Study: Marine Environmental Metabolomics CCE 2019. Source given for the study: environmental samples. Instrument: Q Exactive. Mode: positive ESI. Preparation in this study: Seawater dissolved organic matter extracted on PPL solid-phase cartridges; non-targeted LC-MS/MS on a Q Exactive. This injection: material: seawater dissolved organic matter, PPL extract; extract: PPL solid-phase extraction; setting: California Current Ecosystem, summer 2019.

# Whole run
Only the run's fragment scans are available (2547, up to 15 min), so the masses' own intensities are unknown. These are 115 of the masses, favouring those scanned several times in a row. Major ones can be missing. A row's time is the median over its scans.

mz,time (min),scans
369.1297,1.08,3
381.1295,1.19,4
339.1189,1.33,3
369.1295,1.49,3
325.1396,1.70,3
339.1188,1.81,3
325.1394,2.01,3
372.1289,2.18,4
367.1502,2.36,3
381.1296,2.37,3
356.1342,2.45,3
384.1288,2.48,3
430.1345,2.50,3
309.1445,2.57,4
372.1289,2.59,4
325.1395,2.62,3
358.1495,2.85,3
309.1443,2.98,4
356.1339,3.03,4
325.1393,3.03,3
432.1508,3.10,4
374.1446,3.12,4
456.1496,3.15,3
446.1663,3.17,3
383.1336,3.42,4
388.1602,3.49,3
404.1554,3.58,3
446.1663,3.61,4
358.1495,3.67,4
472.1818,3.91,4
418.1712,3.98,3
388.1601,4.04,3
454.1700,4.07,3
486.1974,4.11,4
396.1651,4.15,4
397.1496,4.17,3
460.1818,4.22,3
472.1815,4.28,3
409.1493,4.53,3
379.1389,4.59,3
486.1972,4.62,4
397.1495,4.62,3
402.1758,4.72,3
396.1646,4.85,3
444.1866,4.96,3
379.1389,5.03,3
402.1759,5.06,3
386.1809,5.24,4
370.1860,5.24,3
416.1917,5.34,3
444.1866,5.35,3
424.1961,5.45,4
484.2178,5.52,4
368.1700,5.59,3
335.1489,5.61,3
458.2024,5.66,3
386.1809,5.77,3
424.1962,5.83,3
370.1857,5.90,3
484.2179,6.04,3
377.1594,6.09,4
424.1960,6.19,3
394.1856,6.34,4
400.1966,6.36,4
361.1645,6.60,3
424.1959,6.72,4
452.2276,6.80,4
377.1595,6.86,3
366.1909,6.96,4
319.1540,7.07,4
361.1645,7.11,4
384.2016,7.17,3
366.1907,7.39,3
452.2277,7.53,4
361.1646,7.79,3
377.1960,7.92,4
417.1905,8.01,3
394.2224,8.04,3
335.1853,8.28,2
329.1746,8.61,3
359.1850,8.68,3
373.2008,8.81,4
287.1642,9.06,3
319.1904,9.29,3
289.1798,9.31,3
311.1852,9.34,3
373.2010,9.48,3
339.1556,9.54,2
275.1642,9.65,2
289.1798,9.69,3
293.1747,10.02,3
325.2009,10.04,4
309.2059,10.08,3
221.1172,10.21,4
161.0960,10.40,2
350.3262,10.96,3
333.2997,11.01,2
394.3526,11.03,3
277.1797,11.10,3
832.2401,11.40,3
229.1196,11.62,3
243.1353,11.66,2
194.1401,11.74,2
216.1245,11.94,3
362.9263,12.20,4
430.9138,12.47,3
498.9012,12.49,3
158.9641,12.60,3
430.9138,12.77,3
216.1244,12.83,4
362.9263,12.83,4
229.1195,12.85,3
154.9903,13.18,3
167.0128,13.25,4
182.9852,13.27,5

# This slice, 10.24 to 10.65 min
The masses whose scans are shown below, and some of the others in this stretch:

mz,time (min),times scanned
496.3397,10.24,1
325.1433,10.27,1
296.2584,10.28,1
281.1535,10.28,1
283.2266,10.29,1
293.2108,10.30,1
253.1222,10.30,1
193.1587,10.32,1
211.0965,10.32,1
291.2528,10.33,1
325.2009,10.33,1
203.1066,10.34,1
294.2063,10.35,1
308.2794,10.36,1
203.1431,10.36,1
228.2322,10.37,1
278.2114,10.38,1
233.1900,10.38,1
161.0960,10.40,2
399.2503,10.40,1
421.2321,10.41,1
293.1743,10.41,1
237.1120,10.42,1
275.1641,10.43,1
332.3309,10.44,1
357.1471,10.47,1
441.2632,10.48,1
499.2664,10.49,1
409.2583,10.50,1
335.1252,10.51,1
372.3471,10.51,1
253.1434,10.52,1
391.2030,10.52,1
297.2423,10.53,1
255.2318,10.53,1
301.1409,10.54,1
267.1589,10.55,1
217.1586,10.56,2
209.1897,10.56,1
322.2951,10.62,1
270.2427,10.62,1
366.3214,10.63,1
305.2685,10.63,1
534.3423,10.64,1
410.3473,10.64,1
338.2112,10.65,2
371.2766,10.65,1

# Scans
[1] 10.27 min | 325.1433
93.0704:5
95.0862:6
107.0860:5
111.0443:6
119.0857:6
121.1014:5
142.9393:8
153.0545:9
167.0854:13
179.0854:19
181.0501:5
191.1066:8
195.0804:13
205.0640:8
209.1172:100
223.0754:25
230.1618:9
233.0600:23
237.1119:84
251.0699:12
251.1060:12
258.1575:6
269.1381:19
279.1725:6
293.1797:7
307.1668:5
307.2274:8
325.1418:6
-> Likely formula C20H20O4 ([M+H]+, ion C20H21O4+). (p = 0.73).
Peaks: 93.0704 C7H9+; 95.0862 C7H11+; 107.0860 C8H11+; 111.0443 C6H7O2+; 119.0857 C9H11+; 121.1014 C9H13+; 153.0545 C8H9O3+; 167.0854 C13H11+; 179.0854 C14H11+; 181.0501 C9H9O4+; 191.1066 C12H15O2+; 195.0804 C14H11O+; 209.1172 C12H17O3+; 223.0754 C15H11O2+; 325.1418 precursor

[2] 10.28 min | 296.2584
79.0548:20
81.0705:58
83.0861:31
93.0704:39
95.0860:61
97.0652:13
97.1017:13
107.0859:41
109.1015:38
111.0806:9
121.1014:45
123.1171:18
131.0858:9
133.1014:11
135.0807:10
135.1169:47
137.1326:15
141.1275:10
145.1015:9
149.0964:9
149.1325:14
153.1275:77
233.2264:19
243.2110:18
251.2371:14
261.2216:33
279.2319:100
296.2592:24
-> Composition C18H34NO2+; not identified further. (p = 1.00).
Peaks: 79.0548 C6H7+; 81.0705 C6H9+; 83.0861 C6H11+; 93.0704 C7H9+; 95.0860 C7H11+; 97.0652 C6H9O+; 97.1017 C7H13+; 107.0859 C8H11+; 109.1015 C8H13+; 111.0806 C7H11O+; 121.1014 C9H13+; 123.1171 C9H15+; 131.0858 C10H11+; 133.1014 C10H13+; 135.0807 C9H11O+; 135.1169 C10H15+; 137.1326 C10H17+; 141.1275 C9H17O+; 145.1015 C11H13+; 149.0964 C10H13O+; 149.1325 C11H17+; 153.1275 C10H17O+; 233.2264 C17H29+; 243.2110 C18H27+; 251.2371 C17H31O+; 261.2216 C18H29O+; 279.2319 C18H31O2+; 296.2592 precursor

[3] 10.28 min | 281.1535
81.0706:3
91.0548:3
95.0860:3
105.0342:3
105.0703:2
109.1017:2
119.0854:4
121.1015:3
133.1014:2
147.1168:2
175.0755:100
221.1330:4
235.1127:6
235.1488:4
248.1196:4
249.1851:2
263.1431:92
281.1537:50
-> Likely formula C19H20O2 ([M+H]+, ion C19H21O2+). (p = 0.82).
Peaks: 175.0755 C11H11O2+; 221.1330 C17H17+; 235.1127 C17H15O+; 263.1431 C19H19O+; 281.1537 precursor

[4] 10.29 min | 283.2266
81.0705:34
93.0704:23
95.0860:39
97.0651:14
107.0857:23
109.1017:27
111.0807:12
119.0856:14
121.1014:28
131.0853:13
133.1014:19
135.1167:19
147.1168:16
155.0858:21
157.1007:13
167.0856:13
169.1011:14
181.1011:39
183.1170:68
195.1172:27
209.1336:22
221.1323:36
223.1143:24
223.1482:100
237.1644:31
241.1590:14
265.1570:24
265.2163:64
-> Composition C17H31O3+; not identified further.

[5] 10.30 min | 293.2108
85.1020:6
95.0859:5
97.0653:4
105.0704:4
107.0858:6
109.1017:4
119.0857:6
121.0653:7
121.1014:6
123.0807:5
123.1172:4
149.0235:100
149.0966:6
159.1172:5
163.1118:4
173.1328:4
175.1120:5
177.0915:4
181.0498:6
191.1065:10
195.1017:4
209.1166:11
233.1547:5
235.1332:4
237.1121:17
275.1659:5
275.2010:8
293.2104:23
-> Composition C18H29O3+; not identified further.

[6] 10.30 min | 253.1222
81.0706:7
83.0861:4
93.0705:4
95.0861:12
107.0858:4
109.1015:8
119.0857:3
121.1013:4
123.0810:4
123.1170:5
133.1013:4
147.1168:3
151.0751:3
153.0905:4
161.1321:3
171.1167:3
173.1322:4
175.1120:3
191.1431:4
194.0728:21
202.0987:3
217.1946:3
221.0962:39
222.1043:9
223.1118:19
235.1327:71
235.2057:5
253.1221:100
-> Best ion formula, uncertain: C17H17O2+. A better scan would help confirm this. (p = 0.89).
Peaks: 81.0706 C6H9+; 83.0861 C6H11+; 93.0705 C7H9+; 95.0861 C7H11+; 107.0858 C8H11+; 119.0857 C9H11+; 121.1013 C9H13+; 123.0810 C8H11O+; 133.1013 C10H13+; 151.0751 C9H11O2+; 194.0728 C14H10O+•; 221.0962 C16H13O+; 222.1043 C16H14O+•; 223.1118 C16H15O+; 253.1221 precursor

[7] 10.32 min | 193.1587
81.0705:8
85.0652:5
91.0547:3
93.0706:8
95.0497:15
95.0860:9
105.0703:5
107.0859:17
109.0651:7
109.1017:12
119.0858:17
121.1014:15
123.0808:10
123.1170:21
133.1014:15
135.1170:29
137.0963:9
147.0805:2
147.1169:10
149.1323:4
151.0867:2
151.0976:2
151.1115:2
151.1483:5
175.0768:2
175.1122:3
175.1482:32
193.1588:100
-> Likely formula C13H20O ([M+H]+, ion C13H21O+). (p = 0.84).
Ranked candidates for C13H20O [M+H]+: 39% Ionone, CC(=O)C=CC1C(C)=CCCC1(C)C; 20% pseudoionone, CC(=O)C=CC=C(C)CCC=C(C)C; 5% trideca-3,5,7-trien-2-one, CCCCCC=CC=CC=CC(C)=O; 5% 11-methyldodeca-3,5,7-trien-2-one, CC(=O)C=CC=CC=CCCC(C)C; 31% other
Peaks: 81.0705 C6H9+; 85.0652 C5H9O+; 91.0547 C7H7+; 93.0706 C7H9+; 95.0497 C6H7O+; 95.0860 C7H11+; 105.0703 C8H9+; 107.0859 C8H11+; 109.0651 C7H9O+; 109.1017 C8H13+; 119.0858 C9H11+; 121.1014 C9H13+; 123.0808 C8H11O+; 123.1170 C9H15+; 133.1014 C10H13+; 135.1170 C10H15+; 137.0963 C9H13O+; 147.1169 C11H15+; 149.1323 C11H17+; 151.1115 C10H15O+; 151.1483 C11H19+; 175.1482 C13H19+; 193.1588 precursor

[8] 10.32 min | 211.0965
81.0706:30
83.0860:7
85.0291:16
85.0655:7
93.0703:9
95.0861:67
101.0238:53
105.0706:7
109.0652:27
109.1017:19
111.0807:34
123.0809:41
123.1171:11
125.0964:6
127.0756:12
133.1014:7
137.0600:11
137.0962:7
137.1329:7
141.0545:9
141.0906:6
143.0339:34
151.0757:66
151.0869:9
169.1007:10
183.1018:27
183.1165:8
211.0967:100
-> Composition C11H15O4+; not identified further. (p = 1.00).
Peaks: 81.0706 C6H9+; 83.0860 C6H11+; 85.0291 C4H5O2+; 85.0655 C5H9O+; 93.0703 C7H9+; 95.0861 C7H11+; 101.0238 C4H5O3+; 105.0706 C8H9+; 109.0652 C7H9O+; 109.1017 C8H13+; 111.0807 C7H11O+; 123.0809 C8H11O+; 123.1171 C9H15+; 125.0964 C8H13O+; 127.0756 C7H11O2+; 133.1014 C10H13+; 137.0600 C8H9O2+; 137.0962 C9H13O+; 141.0545 C7H9O3+; 141.0906 C8H13O2+; 143.0339 C6H7O4+; 151.0757 C9H11O2+; 183.1018 C10H15O3+; 211.0967 precursor

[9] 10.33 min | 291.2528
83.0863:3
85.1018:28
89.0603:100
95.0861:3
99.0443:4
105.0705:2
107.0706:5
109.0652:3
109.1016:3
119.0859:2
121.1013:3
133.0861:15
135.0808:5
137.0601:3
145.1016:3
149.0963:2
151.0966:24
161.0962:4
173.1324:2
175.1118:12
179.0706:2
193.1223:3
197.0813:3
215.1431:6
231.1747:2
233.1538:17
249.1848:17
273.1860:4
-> Likely formula C16H34O4 ([M+H]+, ion C16H35O4+). (p = 0.93). Likely class: Organooxygen compounds.
Peaks: 85.1018 C6H13+; 107.0706 C4H11O3+; 151.0966 C6H15O4+

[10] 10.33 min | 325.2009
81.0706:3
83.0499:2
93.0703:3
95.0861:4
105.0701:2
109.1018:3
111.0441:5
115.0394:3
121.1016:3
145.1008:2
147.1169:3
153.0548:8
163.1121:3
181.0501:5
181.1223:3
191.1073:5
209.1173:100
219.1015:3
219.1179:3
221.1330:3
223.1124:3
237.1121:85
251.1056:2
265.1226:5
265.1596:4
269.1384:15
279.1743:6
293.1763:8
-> Likely formula C18H28O5 ([M+H]+, ion C18H29O5+). (p = 0.81).
Peaks: 111.0441 C6H7O2+; 153.0548 C8H9O3+; 181.0501 C9H9O4+; 191.1073 C12H15O2+; 209.1173 C12H17O3+; 237.1121 C13H17O4+; 269.1384 C14H21O5+; 293.1763 C17H25O4+

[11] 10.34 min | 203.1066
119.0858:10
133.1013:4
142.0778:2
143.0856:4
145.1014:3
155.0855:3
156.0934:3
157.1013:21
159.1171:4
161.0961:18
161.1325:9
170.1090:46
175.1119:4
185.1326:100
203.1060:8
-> Composition C13H15O2+; not identified further.

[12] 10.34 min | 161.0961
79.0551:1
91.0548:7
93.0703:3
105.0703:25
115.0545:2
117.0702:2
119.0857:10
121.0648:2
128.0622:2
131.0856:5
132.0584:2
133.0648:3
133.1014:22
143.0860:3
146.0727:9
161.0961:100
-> Composition C11H13O+; not identified further. (p = 1.00).
Peaks: 79.0551 C6H7+; 91.0548 C7H7+; 93.0703 C7H9+; 105.0703 C8H9+; 115.0545 C9H7+; 117.0702 C9H9+; 119.0857 C9H11+; 121.0648 C8H9O+; 131.0856 C10H11+; 133.0648 C9H9O+; 133.1014 C10H13+; 143.0860 C11H11+; 146.0727 C10H10O+•; 161.0961 precursor

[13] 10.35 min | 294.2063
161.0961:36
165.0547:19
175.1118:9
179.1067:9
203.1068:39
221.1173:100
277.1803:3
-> Composition C17H28NO3+; not identified further. (p = 1.00).
Peaks: 161.0961 C11H13O+; 165.0547 C9H9O3+; 175.1118 C12H15O+; 179.1067 C11H15O2+; 221.1173 C13H17O3+

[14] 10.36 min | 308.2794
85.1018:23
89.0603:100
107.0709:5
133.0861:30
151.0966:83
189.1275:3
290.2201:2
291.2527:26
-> Elutes with scan 9, and together they fit one molecule, C16H34O4, as [M+H]+ there and [M+NH4]+ here. Tentatively 2-[2-(2-decoxyethoxy)ethoxy]ethanol, CCCCCCCCCCOCCOCCOCCO or a related isomer (C16H34O4, [M+NH4]+). (p = 0.56).
Peaks: 85.1018 C6H13+; 107.0709 C4H11O3+; 151.0966 C6H15O4+

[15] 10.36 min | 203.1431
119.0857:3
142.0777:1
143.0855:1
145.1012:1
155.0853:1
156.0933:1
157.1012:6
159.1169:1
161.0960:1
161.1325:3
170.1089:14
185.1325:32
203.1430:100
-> Likely formula C14H18O ([M+H]+, ion C14H19O+). (p = 0.72).
Peaks: 119.0857 C9H11+; 143.0855 C11H11+; 161.1325 C12H17+; 170.1089 C13H14+•; 185.1325 C14H17+; 203.1430 precursor

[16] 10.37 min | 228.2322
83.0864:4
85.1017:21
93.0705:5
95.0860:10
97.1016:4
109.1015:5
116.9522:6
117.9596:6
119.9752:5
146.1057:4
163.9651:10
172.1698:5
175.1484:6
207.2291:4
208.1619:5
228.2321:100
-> Likely formula C14H29NO ([M+H]+, ion C14H30NO+). (p = 0.89).
Ranked candidates for C14H29NO [M+H]+: 14% Tetradecanamide, CCCCCCCCCCCCCC(N)=O; 3% N-dodecylacetamide, CCCCCCCCCCCCNC(C)=O; 83% other
Peaks: 83.0864 C6H11+; 85.1017 C6H13+; 93.0705 C7H9+; 95.0860 C7H11+; 97.1016 C7H13+; 109.1015 C8H13+; 172.1698 C10H22NO+; 228.2321 precursor

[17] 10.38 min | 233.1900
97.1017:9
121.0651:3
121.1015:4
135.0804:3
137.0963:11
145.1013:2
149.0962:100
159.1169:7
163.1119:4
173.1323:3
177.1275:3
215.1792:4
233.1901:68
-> Composition C16H25O+; not identified further. (p = 0.99).
Peaks: 97.1017 C7H13+; 121.1015 C9H13+; 137.0963 C9H13O+; 149.0962 C10H13O+; 159.1169 C12H15+; 215.1792 C16H23+; 233.1901 precursor

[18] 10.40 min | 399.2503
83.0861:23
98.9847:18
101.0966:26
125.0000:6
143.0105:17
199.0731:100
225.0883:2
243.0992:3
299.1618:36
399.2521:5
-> Tri(butoxyethyl)phosphate, CCCCOCCOP(=O)(OCCOCCCC)OCCOCCCC; C18H39O7P, [M+H]+. No standard was run. (p = 0.90).
Ranked candidates for C18H39O7P [M+H]+: 90% Tri(butoxyethyl)phosphate, CCCCOCCOP(=O)(OCCOCCCC)OCCOCCCC; 10% other
Peaks: 83.0861 C6H11+; 98.9847 H4O4P+; 101.0966 C6H13O+ from *CCOCCCC; 125.0000 C2H6O4P+; 143.0105 C2H8O5P+; 199.0731 C6H16O5P+; 399.2521 precursor

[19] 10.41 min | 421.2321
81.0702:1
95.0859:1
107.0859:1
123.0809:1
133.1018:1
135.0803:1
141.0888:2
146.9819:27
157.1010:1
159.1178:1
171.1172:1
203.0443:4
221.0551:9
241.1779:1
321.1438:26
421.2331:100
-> Appears at about the same time as scan 18, and the two masses fit one molecule, C18H39O7P, as [M+H]+ there and [M+Na]+ here. That would make the ion C18H39NaO7P+.
Ranked candidates for C18H39O7P [M+Na]+: 17% Tri(butoxyethyl)phosphate, CCCCOCCOP(=O)(OCCOCCCC)OCCOCCCC; 83% other
Peaks: 141.0888 C6H14NaO2+; 146.9819 C2H5NaO4P+; 203.0443 C6H13NaO4P+; 221.0551 C6H15NaO5P+; 421.2331 precursor

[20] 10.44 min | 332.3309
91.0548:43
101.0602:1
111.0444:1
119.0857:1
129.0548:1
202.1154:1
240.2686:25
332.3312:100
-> Benzyl-dimethyl-tetradecylammonium, CCCCCCCCCCCCCC[N+](C)(C)Cc1ccccc1 or a close isomer (C23H42N, [M]+). (p = 0.96). Likely class: Benzene and substituted derivatives.
Peaks: 91.0548 C7H7+; 240.2686 C16H34N+; 332.3312 precursor

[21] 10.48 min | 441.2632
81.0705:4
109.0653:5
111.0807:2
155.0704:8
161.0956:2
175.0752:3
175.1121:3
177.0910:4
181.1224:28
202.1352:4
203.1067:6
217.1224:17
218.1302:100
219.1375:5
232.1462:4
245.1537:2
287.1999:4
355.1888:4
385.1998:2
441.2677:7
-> Composition C27H37O5+; not identified further. (p = 0.91).
Peaks: 81.0705 C6H9+; 109.0653 C7H9O+; 155.0704 C8H11O3+; 177.0910 C11H13O2+; 181.1224 C11H17O2+; 203.1067 C13H15O2+; 217.1224 C14H17O2+; 218.1302 C14H18O2+•; 441.2677 precursor

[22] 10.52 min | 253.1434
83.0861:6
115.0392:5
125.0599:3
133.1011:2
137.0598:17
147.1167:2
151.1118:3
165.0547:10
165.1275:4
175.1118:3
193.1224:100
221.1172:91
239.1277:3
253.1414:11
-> Likely formula C14H20O4 ([M+H]+, ion C14H21O4+). (p = 0.98).
Ranked candidates for C14H20O4 [M+H]+: 9% COC(=O)CCC(=O)C1=C(C)C(=O)CCC1(C)C (in silico); 7% COC(=O)C1(C)CC2C(=O)CC1(C)C(=O)C2(C)C; 84% other
Peaks: 83.0861 C6H11+; 115.0392 C5H7O3+; 137.0598 C8H9O2+; 165.0547 C9H9O3+; 193.1224 C12H17O2+; 221.1172 C13H17O3+; 253.1414 precursor

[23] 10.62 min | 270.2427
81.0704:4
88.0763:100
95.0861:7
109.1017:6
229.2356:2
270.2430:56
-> Likely formula C16H31NO2 ([M+H]+, ion C16H32NO2+). (p = 0.82).
Peaks: 88.0763 C4H10NO+; 95.0861 C7H11+; 109.1017 C8H13+; 270.2430 precursor

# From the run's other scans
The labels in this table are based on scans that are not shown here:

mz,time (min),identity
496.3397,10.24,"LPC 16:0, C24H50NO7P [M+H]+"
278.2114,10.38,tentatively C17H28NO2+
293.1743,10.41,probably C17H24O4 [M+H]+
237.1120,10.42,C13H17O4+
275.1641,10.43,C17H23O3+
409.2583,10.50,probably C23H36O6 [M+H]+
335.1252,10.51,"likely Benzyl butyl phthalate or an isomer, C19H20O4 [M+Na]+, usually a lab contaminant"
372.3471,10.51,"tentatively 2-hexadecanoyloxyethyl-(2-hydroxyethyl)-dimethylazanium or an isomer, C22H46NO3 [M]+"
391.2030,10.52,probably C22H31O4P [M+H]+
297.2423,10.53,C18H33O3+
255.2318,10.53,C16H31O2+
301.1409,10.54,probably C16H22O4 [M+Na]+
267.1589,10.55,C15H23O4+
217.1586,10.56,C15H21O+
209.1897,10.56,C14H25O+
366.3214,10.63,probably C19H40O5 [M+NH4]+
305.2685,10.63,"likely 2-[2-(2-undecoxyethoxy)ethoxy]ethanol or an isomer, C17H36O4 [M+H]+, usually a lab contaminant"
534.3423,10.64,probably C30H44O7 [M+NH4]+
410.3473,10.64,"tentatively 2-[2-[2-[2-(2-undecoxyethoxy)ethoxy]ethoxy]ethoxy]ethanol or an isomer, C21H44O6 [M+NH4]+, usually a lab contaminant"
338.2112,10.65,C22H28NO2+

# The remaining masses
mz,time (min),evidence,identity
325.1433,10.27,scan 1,probably C20H20O4 [M+H]+
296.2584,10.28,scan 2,C18H34NO2+
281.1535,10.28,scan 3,probably C19H20O2 [M+H]+
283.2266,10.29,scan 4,probably C17H31O3+
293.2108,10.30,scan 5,probably C18H29O3+
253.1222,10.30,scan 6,tentatively C17H17O2+
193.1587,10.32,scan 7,probably C13H20O [M+H]+
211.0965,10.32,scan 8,C11H15O4+
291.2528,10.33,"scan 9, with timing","probably [M+H]+ of the molecule that gives 308.2794 (tentatively 2-[2-(2-decoxyethoxy)ethoxy]ethanol or an isomer), usually a lab contaminant"
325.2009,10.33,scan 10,probably C18H28O5 [M+H]+
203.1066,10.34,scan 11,probably C13H15O2+
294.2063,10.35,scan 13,C17H28NO3+
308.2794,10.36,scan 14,"tentatively 2-[2-(2-decoxyethoxy)ethoxy]ethanol or an isomer, C16H34O4 [M+NH4]+, usually a lab contaminant"
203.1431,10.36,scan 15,probably C14H18O [M+H]+
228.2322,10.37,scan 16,probably C14H29NO [M+H]+
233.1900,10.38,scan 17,C16H25O+
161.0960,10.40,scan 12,C11H13O+
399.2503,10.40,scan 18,"Tri(butoxyethyl)phosphate, C18H39O7P [M+H]+, usually a lab contaminant"
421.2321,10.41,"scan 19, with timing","probably [M+Na]+ of the molecule that gives 399.2503 (Tri(butoxyethyl)phosphate), usually a lab contaminant"
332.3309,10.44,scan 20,"Benzyl-dimethyl-tetradecylammonium or an isomer, C23H42N [M]+, usually a lab contaminant"
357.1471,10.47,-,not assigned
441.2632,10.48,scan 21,C27H37O5+
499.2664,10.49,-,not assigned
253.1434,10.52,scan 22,probably C14H20O4 [M+H]+
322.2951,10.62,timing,"probably [M+NH4]+ of the molecule that gives 305.2685 (likely 2-[2-(2-undecoxyethoxy)ethoxy]ethanol or an isomer), usually a lab contaminant"
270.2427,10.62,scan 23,probably C16H31NO2 [M+H]+
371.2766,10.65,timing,probably [M+Na]+ of the molecule that gives 366.3214 (C19H40O5)

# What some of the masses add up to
- At 10.36 min, 2 masses probably come from one molecule, tentatively 2-[2-(2-decoxyethoxy)ethoxy]ethanol or an isomer (C16H34O4), usually a lab contaminant: 308.2794 [M+NH4]+ and 291.2528 [M+H]+.
- At 10.40 min, 2 masses probably come from one molecule, Tri(butoxyethyl)phosphate (C18H39O7P), usually a lab contaminant: 399.2503 [M+H]+ and 421.2321 [M+Na]+.
- At 10.63 min, 2 masses probably come from one molecule, C19H40O5: 366.3214 [M+NH4]+ and 371.2766 [M+Na]+.
- At 10.63 min, 2 masses probably come from one molecule, likely 2-[2-(2-undecoxyethoxy)ethoxy]ethanol or an isomer (C17H36O4), usually a lab contaminant: 305.2685 [M+H]+ and 322.2951 [M+NH4]+.